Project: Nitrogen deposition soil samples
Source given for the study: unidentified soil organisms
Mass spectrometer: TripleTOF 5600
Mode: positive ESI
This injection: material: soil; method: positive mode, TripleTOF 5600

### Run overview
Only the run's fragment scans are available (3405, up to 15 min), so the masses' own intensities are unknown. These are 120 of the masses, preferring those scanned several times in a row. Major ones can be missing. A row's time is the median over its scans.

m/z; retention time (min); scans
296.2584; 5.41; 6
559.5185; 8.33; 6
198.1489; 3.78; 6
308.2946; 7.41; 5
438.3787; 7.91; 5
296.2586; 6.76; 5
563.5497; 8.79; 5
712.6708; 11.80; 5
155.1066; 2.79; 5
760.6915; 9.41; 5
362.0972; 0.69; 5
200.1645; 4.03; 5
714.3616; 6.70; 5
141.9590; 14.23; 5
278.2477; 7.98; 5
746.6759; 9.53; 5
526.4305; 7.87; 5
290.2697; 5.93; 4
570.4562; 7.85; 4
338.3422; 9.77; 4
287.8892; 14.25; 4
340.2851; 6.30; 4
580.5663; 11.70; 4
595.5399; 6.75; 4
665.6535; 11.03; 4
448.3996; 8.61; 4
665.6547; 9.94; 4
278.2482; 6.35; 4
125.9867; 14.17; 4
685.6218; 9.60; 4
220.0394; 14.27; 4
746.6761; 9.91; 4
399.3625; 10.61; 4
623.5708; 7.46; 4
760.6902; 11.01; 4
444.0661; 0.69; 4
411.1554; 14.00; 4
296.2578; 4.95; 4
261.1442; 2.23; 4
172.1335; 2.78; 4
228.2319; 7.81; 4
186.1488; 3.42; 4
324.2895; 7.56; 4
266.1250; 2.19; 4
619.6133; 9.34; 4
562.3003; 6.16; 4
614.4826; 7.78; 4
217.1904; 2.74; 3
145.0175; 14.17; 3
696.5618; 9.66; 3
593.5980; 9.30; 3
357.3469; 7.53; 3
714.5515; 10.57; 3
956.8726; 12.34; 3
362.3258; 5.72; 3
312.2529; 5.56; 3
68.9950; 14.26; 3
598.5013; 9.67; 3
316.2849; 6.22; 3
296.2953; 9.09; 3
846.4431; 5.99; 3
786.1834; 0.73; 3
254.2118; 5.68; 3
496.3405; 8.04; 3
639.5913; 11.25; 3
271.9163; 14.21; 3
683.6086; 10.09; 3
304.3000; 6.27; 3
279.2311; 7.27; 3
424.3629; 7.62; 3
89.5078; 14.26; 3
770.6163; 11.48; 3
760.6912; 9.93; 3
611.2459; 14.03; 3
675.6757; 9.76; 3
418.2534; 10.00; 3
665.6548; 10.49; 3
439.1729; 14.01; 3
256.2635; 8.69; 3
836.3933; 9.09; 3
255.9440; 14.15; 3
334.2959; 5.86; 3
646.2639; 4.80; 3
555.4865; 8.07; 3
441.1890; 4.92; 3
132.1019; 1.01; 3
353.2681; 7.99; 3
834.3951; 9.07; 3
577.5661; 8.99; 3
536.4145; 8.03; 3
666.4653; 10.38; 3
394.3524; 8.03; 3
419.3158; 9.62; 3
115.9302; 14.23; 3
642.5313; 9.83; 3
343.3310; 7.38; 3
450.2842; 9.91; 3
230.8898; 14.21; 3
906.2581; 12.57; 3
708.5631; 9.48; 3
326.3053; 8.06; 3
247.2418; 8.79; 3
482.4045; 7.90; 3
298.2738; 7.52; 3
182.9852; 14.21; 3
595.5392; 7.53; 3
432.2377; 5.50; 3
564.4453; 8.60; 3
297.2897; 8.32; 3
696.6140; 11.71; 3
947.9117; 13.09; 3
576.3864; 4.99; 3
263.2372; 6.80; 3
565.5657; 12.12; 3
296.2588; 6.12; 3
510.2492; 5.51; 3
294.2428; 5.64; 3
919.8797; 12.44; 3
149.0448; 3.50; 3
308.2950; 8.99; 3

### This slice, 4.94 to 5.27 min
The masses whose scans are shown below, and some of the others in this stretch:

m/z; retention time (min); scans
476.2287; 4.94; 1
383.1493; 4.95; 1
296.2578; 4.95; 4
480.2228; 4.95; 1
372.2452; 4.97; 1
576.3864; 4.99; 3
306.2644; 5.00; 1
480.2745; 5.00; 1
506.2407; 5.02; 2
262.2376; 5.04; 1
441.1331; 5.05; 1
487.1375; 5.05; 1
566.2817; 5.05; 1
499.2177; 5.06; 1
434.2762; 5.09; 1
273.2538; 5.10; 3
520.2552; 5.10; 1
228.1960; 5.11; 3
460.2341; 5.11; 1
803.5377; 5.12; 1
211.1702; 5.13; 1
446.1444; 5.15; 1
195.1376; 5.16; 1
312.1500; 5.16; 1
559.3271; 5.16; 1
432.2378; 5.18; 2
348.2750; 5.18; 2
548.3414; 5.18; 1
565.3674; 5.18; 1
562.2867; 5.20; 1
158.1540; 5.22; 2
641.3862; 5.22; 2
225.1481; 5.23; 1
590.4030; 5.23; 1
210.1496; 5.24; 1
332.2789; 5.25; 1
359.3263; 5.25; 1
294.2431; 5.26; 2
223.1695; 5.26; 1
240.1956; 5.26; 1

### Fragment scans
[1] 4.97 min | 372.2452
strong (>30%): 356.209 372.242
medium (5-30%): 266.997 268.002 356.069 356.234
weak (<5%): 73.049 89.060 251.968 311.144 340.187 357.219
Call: [M]+ of C25H30N3; best candidate, uncertain: Gentian violet cation, CN(C)c1ccc(C(=C2C=CC(=[N+](C)C)C=C2)c2ccc(N(C)C)cc2)cc1. A better scan would help confirm this.
Candidates for C25H30N3 [M]+, with the chance of each:
68% Gentian violet cation, CN(C)c1ccc(C(=C2C=CC(=[N+](C)C)C=C2)c2ccc(N(C)C)cc2)cc1
32% none of these

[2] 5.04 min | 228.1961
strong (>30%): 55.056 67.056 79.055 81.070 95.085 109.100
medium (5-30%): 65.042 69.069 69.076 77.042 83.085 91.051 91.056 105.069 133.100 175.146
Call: Assigned ions: 95.085 C7H11+, 81.070 C6H9+. Ion formula C13H26NO2+; adduct and structure open.

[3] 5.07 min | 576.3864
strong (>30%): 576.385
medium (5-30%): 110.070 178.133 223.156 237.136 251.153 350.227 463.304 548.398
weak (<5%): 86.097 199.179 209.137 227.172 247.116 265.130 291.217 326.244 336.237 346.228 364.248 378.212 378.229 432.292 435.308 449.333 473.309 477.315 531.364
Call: Ion C29H50N7O5+, likely [M+H]+ of C29H49N7O5; structure open. Class: Carboxylic acids and derivatives. A better scan would help confirm this.

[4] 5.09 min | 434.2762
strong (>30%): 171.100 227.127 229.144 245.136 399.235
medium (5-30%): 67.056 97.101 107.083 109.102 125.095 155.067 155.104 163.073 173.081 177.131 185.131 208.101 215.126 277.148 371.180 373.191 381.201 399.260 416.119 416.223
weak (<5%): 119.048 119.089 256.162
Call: Low-mass fragments fit 109.102 C8H13+, 97.101 C7H13+. Ranked ion formulas (unconfirmed): C21H40NO8+ 0.29.

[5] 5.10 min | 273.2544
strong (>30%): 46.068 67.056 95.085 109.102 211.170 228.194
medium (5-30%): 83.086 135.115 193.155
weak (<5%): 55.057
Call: Low-mass fragments fit 109.102 C8H13+, 83.086 C6H11+, 67.056 C5H7+.

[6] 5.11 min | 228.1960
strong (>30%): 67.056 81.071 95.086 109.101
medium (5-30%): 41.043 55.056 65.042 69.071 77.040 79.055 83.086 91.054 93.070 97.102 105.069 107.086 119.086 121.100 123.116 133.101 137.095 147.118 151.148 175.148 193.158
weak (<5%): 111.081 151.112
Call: Assigned product ions: 109.101 C8H13+, 95.086 C7H11+, 81.071 C6H9+. Ion formula C13H26NO2+; adduct and structure open. Class: Fatty Acyls.

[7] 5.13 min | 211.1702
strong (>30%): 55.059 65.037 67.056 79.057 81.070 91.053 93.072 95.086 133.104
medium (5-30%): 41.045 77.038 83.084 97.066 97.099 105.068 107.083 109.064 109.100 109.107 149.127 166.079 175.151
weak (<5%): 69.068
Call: Fragments: 97.066 C6H9O+, 95.086 C7H11+, 91.053 C7H7+, 83.084 C6H11+, 81.070 C6H9+, 65.037 C5H5+. Ion formula C13H23O2+; adduct and structure open.

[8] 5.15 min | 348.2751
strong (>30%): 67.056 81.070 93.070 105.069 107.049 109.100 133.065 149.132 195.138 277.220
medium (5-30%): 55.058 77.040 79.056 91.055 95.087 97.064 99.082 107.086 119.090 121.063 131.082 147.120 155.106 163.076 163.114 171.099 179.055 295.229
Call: Fragment formulas: 149.132 C11H17+, 133.065 C9H9O+, 107.049 C7H7O+, 105.069 C8H9+, 93.070 C7H9+, 81.070 C6H9+. Ion formula probably C18H38NO5+.

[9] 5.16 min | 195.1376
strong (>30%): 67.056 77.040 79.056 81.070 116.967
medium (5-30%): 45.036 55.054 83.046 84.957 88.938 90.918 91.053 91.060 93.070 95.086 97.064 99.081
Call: Fragments: 81.070 C6H9+, 77.040 C6H5+. Ion C12H19O2+, likely [M+H]+ of C12H18O2; structure open. Some main peaks are unassigned, so the spectrum may be mixed.

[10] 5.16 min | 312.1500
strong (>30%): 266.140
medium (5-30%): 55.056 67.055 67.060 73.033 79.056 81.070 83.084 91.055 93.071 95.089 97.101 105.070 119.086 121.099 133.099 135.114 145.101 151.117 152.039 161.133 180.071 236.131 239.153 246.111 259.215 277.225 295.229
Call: Low-mass fragments fit 161.133 C12H17+, 119.086 C9H11+, 93.071 C7H9+, 83.084 C6H11+, 67.055 C5H7+.

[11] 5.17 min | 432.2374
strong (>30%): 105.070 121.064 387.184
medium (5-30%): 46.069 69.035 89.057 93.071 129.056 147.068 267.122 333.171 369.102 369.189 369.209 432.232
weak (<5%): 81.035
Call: Peaks explained: 387.184 C22H27O6+, 369.209 C23H29O4+, 267.122 C14H19O5+, 121.064 C8H9O+, 105.070 C8H9+, 69.035 C4H5O+. Ion formula probably C24H34NO6+.

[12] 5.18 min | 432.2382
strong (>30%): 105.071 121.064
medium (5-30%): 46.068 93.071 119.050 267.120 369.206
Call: Assigned ions: 121.064 C8H9O+, 119.050 C8H7O+, 105.071 C8H9+, 93.071 C7H9+. Ion formula probably C24H34NO6+.

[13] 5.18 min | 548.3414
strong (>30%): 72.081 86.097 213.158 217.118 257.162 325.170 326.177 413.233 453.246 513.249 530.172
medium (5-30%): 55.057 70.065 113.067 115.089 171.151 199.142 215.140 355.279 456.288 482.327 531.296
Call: Low-mass fragments fit 86.097 C5H12N+, 72.081 C4H10N+, 70.065 C4H8N+. Possible markers: 86.097 (leucine or isoleucine immonium).

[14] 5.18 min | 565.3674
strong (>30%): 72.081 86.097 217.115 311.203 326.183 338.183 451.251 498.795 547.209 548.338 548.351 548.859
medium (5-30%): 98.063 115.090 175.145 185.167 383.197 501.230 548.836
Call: Mass differences fit NH3 to 548.338. Low-mass fragments fit 86.097 C5H12N+, 72.081 C4H10N+. Possible markers: 86.097 (leucine or isoleucine immonium).

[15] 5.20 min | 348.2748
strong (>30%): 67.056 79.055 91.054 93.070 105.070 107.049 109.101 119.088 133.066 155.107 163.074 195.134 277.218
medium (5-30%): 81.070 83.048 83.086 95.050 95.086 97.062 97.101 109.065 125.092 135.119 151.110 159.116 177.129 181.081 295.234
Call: Fragment formulas: 277.218 C18H29O2+, 155.107 C9H15O2+, 109.101 C8H13+, 107.049 C7H7O+. Ion formula probably C18H38NO5+.

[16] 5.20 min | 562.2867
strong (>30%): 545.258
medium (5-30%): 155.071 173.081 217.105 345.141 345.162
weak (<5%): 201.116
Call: Mass differences fit NH3 to 545.258. Fragment formulas: 545.258 C26H41O12+, 173.081 C8H13O4+. Ion formula probably C26H44NO12+.

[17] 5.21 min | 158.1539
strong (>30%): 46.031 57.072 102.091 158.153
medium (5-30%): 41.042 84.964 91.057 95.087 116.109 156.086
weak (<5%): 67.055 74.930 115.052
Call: Mass differences fit C4H8 to 102.091. Ion formula probably C9H20NO+. A better scan would help confirm this.

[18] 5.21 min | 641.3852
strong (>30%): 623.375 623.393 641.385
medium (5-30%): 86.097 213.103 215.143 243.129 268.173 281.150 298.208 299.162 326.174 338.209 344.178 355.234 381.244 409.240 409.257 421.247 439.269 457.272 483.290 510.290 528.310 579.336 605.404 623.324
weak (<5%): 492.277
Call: Mass differences fit H2O to 623.375, HCl to 605.404. Low-mass fragments fit 86.097 C5H12N+. Possible markers: 86.097 (leucine or isoleucine immonium).

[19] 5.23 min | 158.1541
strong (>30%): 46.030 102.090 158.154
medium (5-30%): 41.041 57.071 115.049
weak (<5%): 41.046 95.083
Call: Ion formula probably C9H20NO+. A better scan would help confirm this.

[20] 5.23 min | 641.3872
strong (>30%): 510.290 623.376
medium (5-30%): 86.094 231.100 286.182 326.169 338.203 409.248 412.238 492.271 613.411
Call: Mass differences fit H2O to 623.376. Ranked ion formulas (unconfirmed): C33H54N4NaO7+ 0.21.

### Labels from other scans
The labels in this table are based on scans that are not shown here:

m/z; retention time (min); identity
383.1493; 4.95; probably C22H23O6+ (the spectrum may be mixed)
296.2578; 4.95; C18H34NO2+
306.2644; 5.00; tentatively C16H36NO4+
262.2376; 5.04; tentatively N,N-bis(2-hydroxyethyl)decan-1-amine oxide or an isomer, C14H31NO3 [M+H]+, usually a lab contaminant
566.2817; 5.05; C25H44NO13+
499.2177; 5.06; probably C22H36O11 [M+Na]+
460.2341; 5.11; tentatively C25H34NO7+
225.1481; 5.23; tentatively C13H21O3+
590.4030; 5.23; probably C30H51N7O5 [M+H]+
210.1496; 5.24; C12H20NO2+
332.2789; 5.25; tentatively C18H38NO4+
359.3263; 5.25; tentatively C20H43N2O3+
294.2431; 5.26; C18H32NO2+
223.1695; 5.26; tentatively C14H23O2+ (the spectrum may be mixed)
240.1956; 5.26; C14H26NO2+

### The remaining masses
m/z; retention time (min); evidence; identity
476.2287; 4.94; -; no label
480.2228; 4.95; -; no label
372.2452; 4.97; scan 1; tentatively Gentian violet cation, C25H30N3 [M]+, usually a lab contaminant
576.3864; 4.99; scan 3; probably C29H49N7O5 [M+H]+
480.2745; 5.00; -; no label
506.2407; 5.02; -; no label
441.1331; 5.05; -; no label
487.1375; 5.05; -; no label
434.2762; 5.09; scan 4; no label
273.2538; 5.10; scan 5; no label
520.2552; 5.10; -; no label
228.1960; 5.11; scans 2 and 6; C13H26NO2+
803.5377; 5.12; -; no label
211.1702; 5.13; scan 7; C13H23O2+
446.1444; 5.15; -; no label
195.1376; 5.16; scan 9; probably C12H18O2 [M+H]+ (the spectrum may be mixed)
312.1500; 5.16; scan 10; no label
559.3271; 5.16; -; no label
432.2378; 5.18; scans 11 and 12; tentatively C24H34NO6+
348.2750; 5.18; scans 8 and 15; tentatively C18H38NO5+
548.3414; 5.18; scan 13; no label
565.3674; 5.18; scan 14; no label
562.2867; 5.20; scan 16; tentatively C26H44NO12+
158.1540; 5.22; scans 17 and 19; tentatively C9H20NO+
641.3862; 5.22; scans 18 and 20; no label